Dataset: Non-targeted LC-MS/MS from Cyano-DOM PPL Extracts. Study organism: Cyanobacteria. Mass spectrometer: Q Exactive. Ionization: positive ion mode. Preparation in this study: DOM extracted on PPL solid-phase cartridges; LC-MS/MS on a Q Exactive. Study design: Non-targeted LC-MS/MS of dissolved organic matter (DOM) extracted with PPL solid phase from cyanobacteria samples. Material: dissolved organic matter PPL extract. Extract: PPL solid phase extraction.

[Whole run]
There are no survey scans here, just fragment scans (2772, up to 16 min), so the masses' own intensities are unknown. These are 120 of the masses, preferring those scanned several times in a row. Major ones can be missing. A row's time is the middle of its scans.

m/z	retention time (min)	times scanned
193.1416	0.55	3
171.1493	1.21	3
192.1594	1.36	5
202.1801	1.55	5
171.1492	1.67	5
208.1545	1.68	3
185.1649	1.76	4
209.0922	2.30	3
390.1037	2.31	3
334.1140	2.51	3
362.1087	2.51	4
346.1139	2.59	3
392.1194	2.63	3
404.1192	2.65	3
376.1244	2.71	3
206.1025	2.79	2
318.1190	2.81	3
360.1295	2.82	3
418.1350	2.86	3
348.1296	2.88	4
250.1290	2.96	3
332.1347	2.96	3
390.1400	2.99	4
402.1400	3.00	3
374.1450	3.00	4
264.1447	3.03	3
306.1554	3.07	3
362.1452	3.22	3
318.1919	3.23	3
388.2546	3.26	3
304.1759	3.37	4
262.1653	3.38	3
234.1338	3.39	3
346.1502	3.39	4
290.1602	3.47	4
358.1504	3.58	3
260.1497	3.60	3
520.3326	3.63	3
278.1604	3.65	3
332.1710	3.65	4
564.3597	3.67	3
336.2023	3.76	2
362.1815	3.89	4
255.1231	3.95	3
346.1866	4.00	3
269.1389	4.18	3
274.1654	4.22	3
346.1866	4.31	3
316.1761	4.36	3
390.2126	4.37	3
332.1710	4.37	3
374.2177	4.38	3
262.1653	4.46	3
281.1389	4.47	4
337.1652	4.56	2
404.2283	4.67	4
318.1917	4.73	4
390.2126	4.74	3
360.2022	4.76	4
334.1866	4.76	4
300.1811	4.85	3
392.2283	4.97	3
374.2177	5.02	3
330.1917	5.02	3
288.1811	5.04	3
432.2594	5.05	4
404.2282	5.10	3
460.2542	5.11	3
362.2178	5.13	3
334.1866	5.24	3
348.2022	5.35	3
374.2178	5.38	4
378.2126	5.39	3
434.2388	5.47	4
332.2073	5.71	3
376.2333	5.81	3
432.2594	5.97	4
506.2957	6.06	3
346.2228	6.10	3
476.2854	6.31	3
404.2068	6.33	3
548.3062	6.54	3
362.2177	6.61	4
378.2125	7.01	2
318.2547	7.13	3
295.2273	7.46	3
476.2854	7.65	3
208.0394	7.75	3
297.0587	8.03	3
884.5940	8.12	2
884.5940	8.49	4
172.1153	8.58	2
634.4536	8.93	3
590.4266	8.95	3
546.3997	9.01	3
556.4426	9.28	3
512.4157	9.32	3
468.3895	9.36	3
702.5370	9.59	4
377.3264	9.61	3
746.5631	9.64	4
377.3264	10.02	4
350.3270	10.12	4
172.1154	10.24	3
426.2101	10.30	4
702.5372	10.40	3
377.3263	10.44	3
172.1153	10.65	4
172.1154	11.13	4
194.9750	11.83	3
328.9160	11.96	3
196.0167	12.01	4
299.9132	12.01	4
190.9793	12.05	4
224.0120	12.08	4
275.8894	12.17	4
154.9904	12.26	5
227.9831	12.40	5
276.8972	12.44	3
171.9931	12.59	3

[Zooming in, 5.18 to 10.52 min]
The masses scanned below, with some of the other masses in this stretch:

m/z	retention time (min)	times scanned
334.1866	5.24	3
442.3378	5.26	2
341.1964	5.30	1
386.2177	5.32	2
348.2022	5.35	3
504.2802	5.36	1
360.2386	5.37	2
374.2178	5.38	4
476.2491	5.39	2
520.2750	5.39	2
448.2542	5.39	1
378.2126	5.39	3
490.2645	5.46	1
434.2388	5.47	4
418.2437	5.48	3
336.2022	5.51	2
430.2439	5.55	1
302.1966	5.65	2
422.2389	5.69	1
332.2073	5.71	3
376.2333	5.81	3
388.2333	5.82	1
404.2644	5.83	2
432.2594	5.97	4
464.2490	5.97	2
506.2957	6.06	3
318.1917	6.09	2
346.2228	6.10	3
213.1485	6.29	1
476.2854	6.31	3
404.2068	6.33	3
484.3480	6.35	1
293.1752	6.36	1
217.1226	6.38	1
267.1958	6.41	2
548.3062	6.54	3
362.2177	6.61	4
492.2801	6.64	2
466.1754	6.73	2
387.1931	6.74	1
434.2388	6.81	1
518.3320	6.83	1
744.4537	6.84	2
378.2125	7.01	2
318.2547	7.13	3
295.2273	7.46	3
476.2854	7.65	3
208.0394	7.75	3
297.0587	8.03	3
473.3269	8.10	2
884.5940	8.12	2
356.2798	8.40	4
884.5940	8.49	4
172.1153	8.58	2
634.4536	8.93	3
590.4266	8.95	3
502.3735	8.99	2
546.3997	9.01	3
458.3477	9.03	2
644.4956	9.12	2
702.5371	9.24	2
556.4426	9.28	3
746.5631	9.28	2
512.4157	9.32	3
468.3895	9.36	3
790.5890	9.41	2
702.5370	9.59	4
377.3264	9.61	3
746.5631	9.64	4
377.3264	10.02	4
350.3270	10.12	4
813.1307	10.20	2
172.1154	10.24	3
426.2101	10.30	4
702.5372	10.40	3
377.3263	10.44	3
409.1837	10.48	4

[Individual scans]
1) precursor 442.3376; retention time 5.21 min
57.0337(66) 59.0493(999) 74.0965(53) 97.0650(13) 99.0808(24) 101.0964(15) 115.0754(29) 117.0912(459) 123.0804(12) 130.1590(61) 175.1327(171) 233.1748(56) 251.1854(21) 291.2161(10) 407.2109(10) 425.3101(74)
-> [M+NH4]+ of C21H44O8, probably PPG (7), CC(O)COC(C)COC(C)COC(C)COC(C)COC(C)COC(C)CO. Class: Organooxygen compounds.
Candidates for C21H44O8 [M+NH4]+, with the chance of each:
- PPG (7), CC(O)COC(C)COC(C)COC(C)COC(C)COC(C)COC(C)CO (0.86)
- CC(O)COCC(C)OCC(C)OCC(C)OCC(C)OCC(C)OCC(C)O (0.03)
- other (0.11)
Peak assignments:
- 425.3101 = C21H45O8+ (loss of NH3)
- 233.1748 = C12H25O4+
- 175.1327 = C9H19O3+
- 117.0912 = C6H13O2+
- 59.0493 = C3H7O+
- 57.0337 = C3H5O+

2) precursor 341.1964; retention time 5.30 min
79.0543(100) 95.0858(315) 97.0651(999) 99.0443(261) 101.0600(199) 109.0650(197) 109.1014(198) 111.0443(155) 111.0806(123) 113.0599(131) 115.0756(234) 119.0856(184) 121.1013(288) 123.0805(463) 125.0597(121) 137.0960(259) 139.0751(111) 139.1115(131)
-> Tentative composition C18H29O6+.
Peak assignments:
- 139.1115 = C9H15O+
- 139.0751 = C8H11O2+
- 137.0960 = C9H13O+
- 125.0597 = C7H9O2+
- 123.0805 = C8H11O+
- 121.1013 = C9H13+
- 119.0856 = C9H11+
- 115.0756 = C6H11O2+
- 113.0599 = C6H9O2+
- 111.0806 = C7H11O+
- 111.0443 = C6H7O2+
- 109.1014 = C8H13+
- 109.0650 = C7H9O+
- 101.0600 = C5H9O2+
- 99.0443 = C5H7O2+
- 97.0651 = C6H9O+
- 95.0858 = C7H11+
- 79.0543 = C6H7+

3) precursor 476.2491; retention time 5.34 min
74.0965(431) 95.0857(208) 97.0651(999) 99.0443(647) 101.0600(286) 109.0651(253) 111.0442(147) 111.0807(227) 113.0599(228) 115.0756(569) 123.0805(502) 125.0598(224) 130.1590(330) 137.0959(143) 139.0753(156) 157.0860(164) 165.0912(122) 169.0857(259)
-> Tentative composition C22H38NO10+.
Peak assignments:
- 169.0857 = C9H13O3+
- 165.0912 = C10H13O2+
- 157.0860 = C8H13O3+
- 139.0753 = C8H11O2+
- 137.0959 = C9H13O+
- 125.0598 = C7H9O2+
- 123.0805 = C8H11O+
- 115.0756 = C6H11O2+
- 113.0599 = C6H9O2+
- 111.0807 = C7H11O+
- 111.0442 = C6H7O2+
- 109.0651 = C7H9O+
- 101.0600 = C5H9O2+
- 99.0443 = C5H7O2+
- 97.0651 = C6H9O+
- 95.0857 = C7H11+

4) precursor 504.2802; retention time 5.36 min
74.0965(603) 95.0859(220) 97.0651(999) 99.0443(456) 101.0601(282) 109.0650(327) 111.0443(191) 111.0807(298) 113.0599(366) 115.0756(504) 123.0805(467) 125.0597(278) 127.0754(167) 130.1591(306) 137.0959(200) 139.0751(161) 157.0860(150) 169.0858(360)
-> Small ions: 130.1591 C8H20N+, 101.0601 C5H9O2+, 97.0651 C6H9O+, 95.0859 C7H11+, 74.0965 C4H12N+. Candidate ion formulas, none certain: C24H42NO10+, score 0.45. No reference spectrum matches.

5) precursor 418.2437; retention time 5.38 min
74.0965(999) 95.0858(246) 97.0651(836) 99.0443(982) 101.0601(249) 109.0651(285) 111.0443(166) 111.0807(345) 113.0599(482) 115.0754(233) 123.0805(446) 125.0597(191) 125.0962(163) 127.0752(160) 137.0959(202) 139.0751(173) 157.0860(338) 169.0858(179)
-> Tentative composition C20H36NO8+.
Peak assignments:
- 169.0858 = C9H13O3+
- 157.0860 = C8H13O3+
- 139.0751 = C8H11O2+
- 137.0959 = C9H13O+
- 127.0752 = C7H11O2+
- 125.0962 = C8H13O+
- 125.0597 = C7H9O2+
- 123.0805 = C8H11O+
- 115.0754 = C6H11O2+
- 113.0599 = C6H9O2+
- 111.0807 = C7H11O+
- 111.0443 = C6H7O2+
- 109.0651 = C7H9O+
- 101.0601 = C5H9O2+
- 99.0443 = C5H7O2+
- 97.0651 = C6H9O+
- 95.0858 = C7H11+

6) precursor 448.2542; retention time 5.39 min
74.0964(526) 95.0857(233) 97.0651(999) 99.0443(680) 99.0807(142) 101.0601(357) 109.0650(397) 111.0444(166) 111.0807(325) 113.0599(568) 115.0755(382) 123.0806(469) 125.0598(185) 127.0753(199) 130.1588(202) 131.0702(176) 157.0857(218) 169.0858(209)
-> Tentative composition C21H38NO9+. Another ion of the same compound would help confirm this.
Peak assignments:
- 169.0858 = C9H13O3+
- 157.0857 = C8H13O3+
- 131.0702 = C6H11O3+
- 130.1588 = C8H20N+
- 127.0753 = C7H11O2+
- 125.0598 = C7H9O2+
- 123.0806 = C8H11O+
- 115.0755 = C6H11O2+
- 113.0599 = C6H9O2+
- 111.0807 = C7H11O+
- 111.0444 = C6H7O2+
- 109.0650 = C7H9O+
- 101.0601 = C5H9O2+
- 99.0807 = C6H11O+
- 99.0443 = C5H7O2+
- 97.0651 = C6H9O+
- 95.0857 = C7H11+
- 74.0964 = C4H12N+

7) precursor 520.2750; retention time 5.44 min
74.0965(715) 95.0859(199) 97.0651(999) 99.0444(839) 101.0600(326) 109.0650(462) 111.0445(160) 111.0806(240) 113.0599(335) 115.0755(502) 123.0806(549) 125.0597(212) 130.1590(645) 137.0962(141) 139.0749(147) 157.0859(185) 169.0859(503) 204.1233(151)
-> Small ions: 130.1590 C8H20N+, 111.0445 C6H7O2+, 99.0444 C5H7O2+, 97.0651 C6H9O+, 95.0859 C7H11+, 74.0965 C4H12N+. Candidate ion formulas, none certain: C24H42NO11+, score 0.45. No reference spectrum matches.

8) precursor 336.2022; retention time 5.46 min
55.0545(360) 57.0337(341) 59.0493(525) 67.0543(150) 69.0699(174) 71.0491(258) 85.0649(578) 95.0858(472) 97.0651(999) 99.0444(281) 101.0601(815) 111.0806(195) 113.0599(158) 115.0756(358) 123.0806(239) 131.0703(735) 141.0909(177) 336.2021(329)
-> Ion C15H30NO7+, likely [M+NH4]+ of C15H26O7; structure open.
Peak assignments:
- 336.2021 = C15H30NO7+ (precursor)
- 141.0909 = C8H13O2+ (loss of C7H17NO5)
- 131.0703 = C6H11O3+
- 123.0806 = C8H11O+
- 115.0756 = C6H11O2+
- 113.0599 = C6H9O2+
- 111.0806 = C7H11O+
- 101.0601 = C5H9O2+
- 99.0444 = C5H7O2+
- 97.0651 = C6H9O+
- 95.0858 = C7H11+
- 85.0649 = C5H9O+
- 71.0491 = C4H7O+
- 69.0699 = C5H9+
- 67.0543 = C5H7+
- 59.0493 = C3H7O+
- 57.0337 = C3H5O+
- 55.0545 = C4H7+

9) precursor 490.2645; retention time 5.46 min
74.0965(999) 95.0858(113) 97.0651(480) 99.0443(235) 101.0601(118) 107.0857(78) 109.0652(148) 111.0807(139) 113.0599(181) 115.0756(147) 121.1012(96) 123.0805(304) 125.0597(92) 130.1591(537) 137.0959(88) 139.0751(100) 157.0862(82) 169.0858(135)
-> Tentative composition C23H40NO10+.
Peak assignments:
- 169.0858 = C9H13O3+
- 157.0862 = C8H13O3+
- 139.0751 = C8H11O2+
- 137.0959 = C9H13O+
- 125.0597 = C7H9O2+
- 123.0805 = C8H11O+
- 121.1012 = C9H13+
- 115.0756 = C6H11O2+
- 113.0599 = C6H9O2+
- 111.0807 = C7H11O+
- 109.0652 = C7H9O+
- 107.0857 = C8H11+
- 101.0601 = C5H9O2+
- 99.0443 = C5H7O2+
- 97.0651 = C6H9O+
- 95.0858 = C7H11+

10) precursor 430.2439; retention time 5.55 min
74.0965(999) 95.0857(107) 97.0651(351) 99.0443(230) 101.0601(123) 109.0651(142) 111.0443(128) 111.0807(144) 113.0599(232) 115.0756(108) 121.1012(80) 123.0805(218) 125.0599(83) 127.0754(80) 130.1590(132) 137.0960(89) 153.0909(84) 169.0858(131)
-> Tentative composition C21H36NO8+.
Peak assignments:
- 169.0858 = C9H13O3+
- 153.0909 = C9H13O2+
- 137.0960 = C9H13O+
- 127.0754 = C7H11O2+
- 125.0599 = C7H9O2+
- 123.0805 = C8H11O+
- 121.1012 = C9H13+
- 115.0756 = C6H11O2+
- 113.0599 = C6H9O2+
- 111.0807 = C7H11O+
- 111.0443 = C6H7O2+
- 109.0651 = C7H9O+
- 101.0601 = C5H9O2+
- 99.0443 = C5H7O2+
- 97.0651 = C6H9O+
- 95.0857 = C7H11+

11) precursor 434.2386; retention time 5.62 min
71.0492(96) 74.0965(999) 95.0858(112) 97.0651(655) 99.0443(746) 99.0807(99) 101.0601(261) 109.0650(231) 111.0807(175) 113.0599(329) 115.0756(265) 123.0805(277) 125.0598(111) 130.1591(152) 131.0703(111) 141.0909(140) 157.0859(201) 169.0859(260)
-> Tentative composition C20H36NO9+.
Peak assignments:
- 169.0859 = C9H13O3+
- 157.0859 = C8H13O3+
- 141.0909 = C8H13O2+
- 131.0703 = C6H11O3+
- 125.0598 = C7H9O2+
- 123.0805 = C8H11O+
- 115.0756 = C6H11O2+
- 113.0599 = C6H9O2+
- 111.0807 = C7H11O+
- 109.0650 = C7H9O+
- 101.0601 = C5H9O2+
- 99.0807 = C6H11O+
- 99.0443 = C5H7O2+
- 97.0651 = C6H9O+
- 95.0858 = C7H11+
- 71.0492 = C4H7O+

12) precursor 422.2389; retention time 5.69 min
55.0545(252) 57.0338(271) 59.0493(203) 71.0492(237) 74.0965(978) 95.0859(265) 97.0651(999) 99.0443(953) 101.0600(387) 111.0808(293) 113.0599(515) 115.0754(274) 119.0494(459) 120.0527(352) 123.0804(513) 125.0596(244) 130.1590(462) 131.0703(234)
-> Tentative composition C19H36NO9+.
Peak assignments:
- 131.0703 = C6H11O3+
- 125.0596 = C7H9O2+
- 123.0804 = C8H11O+
- 119.0494 = C8H7O+
- 115.0754 = C6H11O2+
- 113.0599 = C6H9O2+
- 111.0808 = C7H11O+
- 101.0600 = C5H9O2+
- 99.0443 = C5H7O2+
- 97.0651 = C6H9O+
- 95.0859 = C7H11+
- 71.0492 = C4H7O+
- 59.0493 = C3H7O+
- 57.0338 = C3H5O+
- 55.0545 = C4H7+

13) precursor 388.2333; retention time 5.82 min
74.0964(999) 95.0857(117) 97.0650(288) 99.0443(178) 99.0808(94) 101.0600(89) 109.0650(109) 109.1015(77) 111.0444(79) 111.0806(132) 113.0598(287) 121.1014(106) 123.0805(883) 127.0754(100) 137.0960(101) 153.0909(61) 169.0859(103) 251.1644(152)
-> Tentative composition C19H34NO7+.
Peak assignments:
- 251.1644 = C15H23O3+ (loss of C4H11NO4)
- 169.0859 = C9H13O3+
- 153.0909 = C9H13O2+
- 137.0960 = C9H13O+
- 127.0754 = C7H11O2+
- 123.0805 = C8H11O+
- 121.1014 = C9H13+
- 113.0598 = C6H9O2+
- 111.0806 = C7H11O+
- 111.0444 = C6H7O2+
- 109.1015 = C8H13+
- 109.0650 = C7H9O+
- 101.0600 = C5H9O2+
- 99.0808 = C6H11O+
- 99.0443 = C5H7O2+
- 97.0650 = C6H9O+
- 95.0857 = C7H11+

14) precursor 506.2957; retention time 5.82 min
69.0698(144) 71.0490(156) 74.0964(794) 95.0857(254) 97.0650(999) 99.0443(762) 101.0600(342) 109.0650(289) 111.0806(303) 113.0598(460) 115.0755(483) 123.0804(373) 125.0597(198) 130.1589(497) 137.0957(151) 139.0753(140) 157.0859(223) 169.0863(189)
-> Tentative composition C24H44NO10+. Another ion of the same compound would help confirm this.
Peak assignments:
- 169.0863 = C9H13O3+
- 157.0859 = C8H13O3+
- 139.0753 = C8H11O2+
- 137.0957 = C9H13O+
- 130.1589 = C8H20N+
- 125.0597 = C7H9O2+
- 123.0804 = C8H11O+
- 115.0755 = C6H11O2+
- 113.0598 = C6H9O2+
- 111.0806 = C7H11O+
- 109.0650 = C7H9O+
- 101.0600 = C5H9O2+
- 99.0443 = C5H7O2+
- 97.0650 = C6H9O+
- 95.0857 = C7H11+
- 74.0964 = C4H12N+
- 71.0490 = C4H7O+
- 69.0698 = C5H9+

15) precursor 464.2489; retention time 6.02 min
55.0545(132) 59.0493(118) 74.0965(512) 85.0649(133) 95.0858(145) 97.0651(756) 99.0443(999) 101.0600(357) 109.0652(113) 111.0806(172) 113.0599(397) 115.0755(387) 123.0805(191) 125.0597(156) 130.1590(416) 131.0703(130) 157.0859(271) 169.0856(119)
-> Tentative composition C21H38NO10+. This spectrum alone may not be enough to confirm it.
Peak assignments:
- 169.0856 = C9H13O3+
- 157.0859 = C8H13O3+
- 131.0703 = C6H11O3+
- 125.0597 = C7H9O2+
- 123.0805 = C8H11O+
- 115.0755 = C6H11O2+
- 113.0599 = C6H9O2+
- 111.0806 = C7H11O+
- 109.0652 = C7H9O+
- 101.0600 = C5H9O2+
- 99.0443 = C5H7O2+
- 97.0651 = C6H9O+
- 95.0858 = C7H11+
- 85.0649 = C5H9O+
- 59.0493 = C3H7O+
- 55.0545 = C4H7+

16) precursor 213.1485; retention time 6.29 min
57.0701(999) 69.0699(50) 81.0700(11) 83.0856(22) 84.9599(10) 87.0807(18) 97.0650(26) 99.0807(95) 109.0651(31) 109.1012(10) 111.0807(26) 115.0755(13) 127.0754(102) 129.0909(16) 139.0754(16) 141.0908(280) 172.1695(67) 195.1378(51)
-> Ion formula C12H21O3+; adduct and structure open.
Peak assignments:
- 195.1378 = C12H19O2+ (loss of H2O)
- 141.0908 = C8H13O2+ (loss of C4H8O)
- 127.0754 = C7H11O2+ (loss of C5H10O)
- 99.0807 = C6H11O+ (loss of C6H10O2)
- 69.0699 = C5H9+ (loss of C7H12O3)
- 57.0701 = C4H9+ (loss of C8H12O3)

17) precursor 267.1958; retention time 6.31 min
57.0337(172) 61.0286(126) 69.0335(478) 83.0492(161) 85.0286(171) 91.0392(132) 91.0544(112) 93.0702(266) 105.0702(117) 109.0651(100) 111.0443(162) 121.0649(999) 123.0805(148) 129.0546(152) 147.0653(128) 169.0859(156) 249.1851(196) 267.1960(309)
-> Ion formula C16H27O3+; adduct and structure open.
Peak assignments:
- 267.1960 = C16H27O3+ (precursor)
- 249.1851 = C16H25O2+ (loss of H2O)
- 169.0859 = C9H13O3+ (loss of C7H14)
- 129.0546 = C6H9O3+ (loss of C10H18)
- 123.0805 = C8H11O+ (loss of C8H16O2)
- 121.0649 = C8H9O+ (loss of C8H18O2)
- 111.0443 = C6H7O2+ (loss of C10H20O)
- 109.0651 = C7H9O+ (loss of C9H18O2)
- 105.0702 = C8H9+ (loss of C8H18O3)
- 93.0702 = C7H9+ (loss of C9H18O3)
- 91.0544 = C7H7+ (loss of C9H20O3)
- 91.0392 = C3H7O3+ (loss of C13H20)
- 85.0286 = C4H5O2+ (loss of C12H22O)
- 83.0492 = C5H7O+ (loss of C11H20O2)
- 69.0335 = C4H5O+ (loss of C12H22O2)
- 61.0286 = C2H5O2+
- 57.0337 = C3H5O+

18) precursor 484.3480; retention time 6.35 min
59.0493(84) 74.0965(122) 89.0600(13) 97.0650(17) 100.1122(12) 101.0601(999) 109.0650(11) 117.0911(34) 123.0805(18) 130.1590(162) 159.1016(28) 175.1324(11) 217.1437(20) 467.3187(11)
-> Ion C23H50NO9+, likely [M+NH4]+ of C23H46O9; structure open.
Candidates for C23H46O9 [M+NH4]+, with the chance of each:
- CC(=O)OC(C)COC(C)COC(C)COC(C)COC(C)COC(C)COC(C)CO (in silico) (0.10)
- CC(=O)OCC(C)OCC(C)OCC(C)OCC(C)OCC(C)OCC(C)OCC(C)O (in silico) (0.09)
- other (0.81)
Peak assignments:
- 101.0601 = C5H9O2+
- 59.0493 = C3H7O+

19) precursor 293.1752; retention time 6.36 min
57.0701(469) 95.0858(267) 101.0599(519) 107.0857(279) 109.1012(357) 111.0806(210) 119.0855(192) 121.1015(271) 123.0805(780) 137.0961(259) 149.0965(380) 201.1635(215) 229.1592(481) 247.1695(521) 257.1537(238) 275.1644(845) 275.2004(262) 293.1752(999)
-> Ion formula C17H25O4+; adduct and structure open.
Peak assignments:
- 293.1752 = C17H25O4+ (precursor)
- 275.1644 = C17H23O3+ (loss of H2O)
- 257.1537 = C17H21O2+ (loss of 2 H2O)
- 247.1695 = C16H23O2+ (loss of CH2O2)
- 229.1592 = C16H21O+ (loss of CH2O2 + H2O)
- 201.1635 = C15H21+ (loss of C2H4O4)
- 149.0965 = C10H13O+ (loss of C7H12O3)
- 137.0961 = C9H13O+ (loss of C8H12O3)
- 123.0805 = C8H11O+ (loss of C9H14O3)
- 121.1015 = C9H13+ (loss of C8H12O4)
- 119.0855 = C9H11+ (loss of C8H14O4)
- 111.0806 = C7H11O+ (loss of C10H14O3)
- 109.1012 = C8H13+ (loss of C9H12O4)
- 107.0857 = C8H11+ (loss of C9H14O4)
- 101.0599 = C5H9O2+ (loss of C12H16O2)
- 95.0858 = C7H11+ (loss of C10H14O4)
- 57.0701 = C4H9+

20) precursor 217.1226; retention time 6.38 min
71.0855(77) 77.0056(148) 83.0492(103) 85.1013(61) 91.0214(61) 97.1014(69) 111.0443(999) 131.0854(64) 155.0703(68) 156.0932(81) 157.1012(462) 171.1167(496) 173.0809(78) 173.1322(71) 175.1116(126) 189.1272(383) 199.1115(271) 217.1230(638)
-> Ion formula C14H17O2+; adduct and structure open.
Peak assignments:
- 217.1230 = C14H17O2+ (precursor)
- 199.1115 = C14H15O+ (loss of H2O)
- 189.1272 = C13H17O+ (loss of CO)
- 175.1116 = C12H15O+ (loss of C2H2O)
- 173.1322 = C13H17+ (loss of CO2)
- 171.1167 = C13H15+ (loss of CH2O2)
- 157.1012 = C12H13+ (loss of C2H4O2)
- 131.0854 = C10H11+ (loss of C4H6O2)
- 111.0443 = C6H7O2+ (loss of C8H10)
- 97.1014 = C7H13+ (loss of C7H4O2)
- 85.1013 = C6H13+ (loss of C8H4O2)
- 83.0492 = C5H7O+ (loss of C9H10O)
- 71.0855 = C5H11+ (loss of C9H6O2)

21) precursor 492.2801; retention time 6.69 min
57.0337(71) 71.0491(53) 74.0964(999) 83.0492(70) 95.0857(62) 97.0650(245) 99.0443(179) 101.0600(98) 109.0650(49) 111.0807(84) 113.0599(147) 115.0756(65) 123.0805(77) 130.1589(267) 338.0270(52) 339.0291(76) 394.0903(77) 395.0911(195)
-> Small ions: 130.1589 C8H20N+, 101.0600 C5H9O2+, 95.0857 C7H11+, 74.0964 C4H12N+, 57.0337 C3H5O+. Candidate ion formulas, none certain: C23H42NO10+, score 0.16; C27H42NO5S+, score 0.10. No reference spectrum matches.

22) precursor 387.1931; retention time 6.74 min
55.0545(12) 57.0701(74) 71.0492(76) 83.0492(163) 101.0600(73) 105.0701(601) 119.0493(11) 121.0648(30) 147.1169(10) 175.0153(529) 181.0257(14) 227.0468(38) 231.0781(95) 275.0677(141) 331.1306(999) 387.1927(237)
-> Tentative composition C21H27N2O5+. A better scan would help confirm this.
Peak assignments:
- 387.1927 = C21H27N2O5+ (precursor)
- 331.1306 = C17H19N2O5+ (loss of C4H8)
- 275.0677 = C13H11N2O5+ (loss of C8H16)
- 105.0701 = C8H9+
- 101.0600 = C5H9O2+
- 83.0492 = C5H7O+
- 71.0492 = C4H7O+
- 57.0701 = C4H9+

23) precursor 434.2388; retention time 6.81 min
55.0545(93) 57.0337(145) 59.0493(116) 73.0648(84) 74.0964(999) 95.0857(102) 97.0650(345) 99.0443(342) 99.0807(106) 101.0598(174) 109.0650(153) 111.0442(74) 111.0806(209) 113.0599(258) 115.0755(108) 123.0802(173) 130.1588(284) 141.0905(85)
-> Tentative composition C20H36NO9+.
Peak assignments:
- 141.0905 = C8H13O2+
- 123.0802 = C8H11O+
- 115.0755 = C6H11O2+
- 113.0599 = C6H9O2+
- 111.0806 = C7H11O+
- 111.0442 = C6H7O2+
- 109.0650 = C7H9O+
- 101.0598 = C5H9O2+
- 99.0807 = C6H11O+
- 99.0443 = C5H7O2+
- 97.0650 = C6H9O+
- 95.0857 = C7H11+
- 73.0648 = C4H9O+
- 59.0493 = C3H7O+
- 57.0337 = C3H5O+
- 55.0545 = C4H7+

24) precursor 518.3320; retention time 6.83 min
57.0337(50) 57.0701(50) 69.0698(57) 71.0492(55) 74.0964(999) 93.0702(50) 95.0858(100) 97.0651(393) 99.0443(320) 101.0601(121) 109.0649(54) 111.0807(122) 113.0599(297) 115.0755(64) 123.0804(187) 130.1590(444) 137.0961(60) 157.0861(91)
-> Tentative composition C26H48NO9+.
Peak assignments:
- 157.0861 = C8H13O3+
- 137.0961 = C9H13O+
- 130.1590 = C8H20N+
- 123.0804 = C8H11O+
- 115.0755 = C6H11O2+
- 113.0599 = C6H9O2+
- 111.0807 = C7H11O+
- 109.0649 = C7H9O+
- 101.0601 = C5H9O2+
- 99.0443 = C5H7O2+
- 97.0651 = C6H9O+
- 95.0858 = C7H11+
- 93.0702 = C7H9+
- 74.0964 = C4H12N+
- 71.0492 = C4H7O+
- 69.0698 = C5H9+
- 57.0701 = C4H9+
- 57.0337 = C3H5O+

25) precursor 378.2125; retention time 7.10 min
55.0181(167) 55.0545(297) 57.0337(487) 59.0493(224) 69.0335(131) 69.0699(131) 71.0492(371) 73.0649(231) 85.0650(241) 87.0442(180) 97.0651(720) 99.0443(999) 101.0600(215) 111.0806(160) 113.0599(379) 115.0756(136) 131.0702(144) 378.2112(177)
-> Ion C17H32NO8+, likely [M+NH4]+ of C17H28O8; structure open. A better scan would help confirm this.
Candidates for C17H28O8 [M+NH4]+, with the chance of each:
- C(OCC(COCC1CO1)(COCC1CO1)COCC1CO1)C1CO1 (0.10)
- other (0.90)
Peak assignments:
- 378.2112 = C17H32NO8+ (precursor)
- 131.0702 = C6H11O3+
- 115.0756 = C6H11O2+
- 113.0599 = C6H9O2+
- 111.0806 = C7H11O+
- 101.0600 = C5H9O2+
- 99.0443 = C5H7O2+
- 97.0651 = C6H9O+
- 87.0442 = C4H7O2+
- 85.0650 = C5H9O+
- 73.0649 = C4H9O+
- 71.0492 = C4H7O+
- 69.0699 = C5H9+
- 69.0335 = C4H5O+
- 59.0493 = C3H7O+
- 57.0337 = C3H5O+
- 55.0545 = C4H7+
- 55.0181 = C3H3O+

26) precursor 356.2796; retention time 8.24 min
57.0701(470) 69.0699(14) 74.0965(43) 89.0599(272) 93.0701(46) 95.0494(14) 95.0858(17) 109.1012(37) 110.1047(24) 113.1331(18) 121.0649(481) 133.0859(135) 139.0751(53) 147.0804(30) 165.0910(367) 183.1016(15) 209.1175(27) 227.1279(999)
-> [M+NH4]+ of C20H34O4, probably CC(C)(C)CC(C)(C)c1ccc(OCCOCCOCCO)cc1. Class: Benzene and substituted derivatives.
Candidates for C20H34O4 [M+NH4]+, with the chance of each:
- CC(C)(C)CC(C)(C)c1ccc(OCCOCCOCCO)cc1 (0.73)
- other (0.27)
Peak assignments:
- 227.1279 = C12H19O4+ (loss of C8H19N)
- 165.0910 = C10H13O2+
- 139.0751 = C8H11O2+
- 121.0649 = C8H9O+
- 93.0701 = C7H9+
- 57.0701 = C4H9+

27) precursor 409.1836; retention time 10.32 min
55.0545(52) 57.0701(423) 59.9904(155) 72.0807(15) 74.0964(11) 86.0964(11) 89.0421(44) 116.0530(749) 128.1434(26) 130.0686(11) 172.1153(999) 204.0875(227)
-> Small ions: 57.0701 C4H9+, 55.0545 C4H7+. No formula scored well. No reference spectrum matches.

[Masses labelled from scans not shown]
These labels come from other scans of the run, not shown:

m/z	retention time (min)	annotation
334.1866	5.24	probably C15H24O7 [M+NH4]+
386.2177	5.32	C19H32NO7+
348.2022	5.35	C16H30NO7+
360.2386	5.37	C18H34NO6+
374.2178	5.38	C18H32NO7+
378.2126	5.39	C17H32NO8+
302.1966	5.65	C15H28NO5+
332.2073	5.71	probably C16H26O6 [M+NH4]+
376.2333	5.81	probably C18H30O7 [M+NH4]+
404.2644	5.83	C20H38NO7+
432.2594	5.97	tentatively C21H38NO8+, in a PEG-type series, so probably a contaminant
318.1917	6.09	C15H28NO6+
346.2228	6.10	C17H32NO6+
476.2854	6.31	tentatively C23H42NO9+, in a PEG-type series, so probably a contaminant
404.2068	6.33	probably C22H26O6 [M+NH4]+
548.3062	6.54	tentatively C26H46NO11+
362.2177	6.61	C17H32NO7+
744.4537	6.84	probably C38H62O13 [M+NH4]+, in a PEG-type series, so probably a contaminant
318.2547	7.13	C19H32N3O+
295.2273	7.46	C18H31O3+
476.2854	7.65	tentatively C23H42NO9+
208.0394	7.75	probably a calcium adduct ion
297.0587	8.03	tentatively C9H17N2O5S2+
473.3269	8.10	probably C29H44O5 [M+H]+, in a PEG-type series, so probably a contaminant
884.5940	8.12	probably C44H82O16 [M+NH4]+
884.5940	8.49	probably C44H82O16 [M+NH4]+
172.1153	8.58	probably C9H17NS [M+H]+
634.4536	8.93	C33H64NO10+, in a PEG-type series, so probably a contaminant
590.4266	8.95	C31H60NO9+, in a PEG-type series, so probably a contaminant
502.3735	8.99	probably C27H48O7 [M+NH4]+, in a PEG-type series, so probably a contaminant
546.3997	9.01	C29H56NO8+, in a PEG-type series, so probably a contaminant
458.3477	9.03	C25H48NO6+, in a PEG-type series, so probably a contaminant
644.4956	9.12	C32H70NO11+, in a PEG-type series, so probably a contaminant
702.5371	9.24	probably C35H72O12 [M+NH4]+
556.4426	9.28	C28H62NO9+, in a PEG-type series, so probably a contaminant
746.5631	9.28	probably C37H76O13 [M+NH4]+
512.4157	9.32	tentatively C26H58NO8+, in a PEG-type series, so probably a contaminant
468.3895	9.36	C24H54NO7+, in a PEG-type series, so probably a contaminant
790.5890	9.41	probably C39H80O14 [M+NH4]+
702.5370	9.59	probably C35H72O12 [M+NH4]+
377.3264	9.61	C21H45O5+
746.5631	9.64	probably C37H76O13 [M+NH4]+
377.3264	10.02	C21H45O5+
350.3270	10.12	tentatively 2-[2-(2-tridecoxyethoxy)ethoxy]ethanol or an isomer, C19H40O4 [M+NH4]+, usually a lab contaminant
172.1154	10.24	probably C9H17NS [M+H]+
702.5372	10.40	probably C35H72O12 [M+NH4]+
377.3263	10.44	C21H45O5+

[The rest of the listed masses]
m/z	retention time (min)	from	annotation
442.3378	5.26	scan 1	likely PPG (7), C21H44O8 [M+NH4]+, usually a lab contaminant
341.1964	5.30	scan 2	tentatively C18H29O6+
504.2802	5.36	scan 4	no label
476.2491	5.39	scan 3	tentatively C22H38NO10+
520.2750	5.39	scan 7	no label
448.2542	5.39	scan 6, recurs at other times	tentatively C21H38NO9+ (perhaps background, or a peak's tail)
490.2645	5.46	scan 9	tentatively C23H40NO10+, in a PEG-type series, so probably a contaminant
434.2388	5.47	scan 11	tentatively C20H36NO9+, in a PEG-type series, so probably a contaminant
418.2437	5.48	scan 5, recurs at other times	tentatively C20H36NO8+ (perhaps background, or a peak's tail)
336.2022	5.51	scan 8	probably C15H26O7 [M+NH4]+
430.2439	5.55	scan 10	tentatively C21H36NO8+
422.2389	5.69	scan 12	tentatively C19H36NO9+
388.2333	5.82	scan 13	tentatively C19H34NO7+, in a PEG-type series, so probably a contaminant
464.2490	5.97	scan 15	tentatively C21H38NO10+
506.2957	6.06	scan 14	tentatively C24H44NO10+
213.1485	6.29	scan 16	C12H21O3+
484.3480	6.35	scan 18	probably C23H46O9 [M+NH4]+
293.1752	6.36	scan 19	C17H25O4+
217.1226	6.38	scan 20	C14H17O2+
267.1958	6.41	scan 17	C16H27O3+
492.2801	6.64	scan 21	no label
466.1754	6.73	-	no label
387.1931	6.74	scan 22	tentatively C21H27N2O5+
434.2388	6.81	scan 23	tentatively C20H36NO9+
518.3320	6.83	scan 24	tentatively C26H48NO9+
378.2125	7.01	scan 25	probably C17H28O8 [M+NH4]+
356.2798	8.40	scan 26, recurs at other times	likely CC(C)(C)CC(C)(C)c1ccc(OCCOCCOCCO)cc1, C20H34O4 [M+NH4]+, usually a lab contaminant (perhaps background, or a peak's tail)
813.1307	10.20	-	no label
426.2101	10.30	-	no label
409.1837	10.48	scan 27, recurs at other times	no label (perhaps background, or a peak's tail)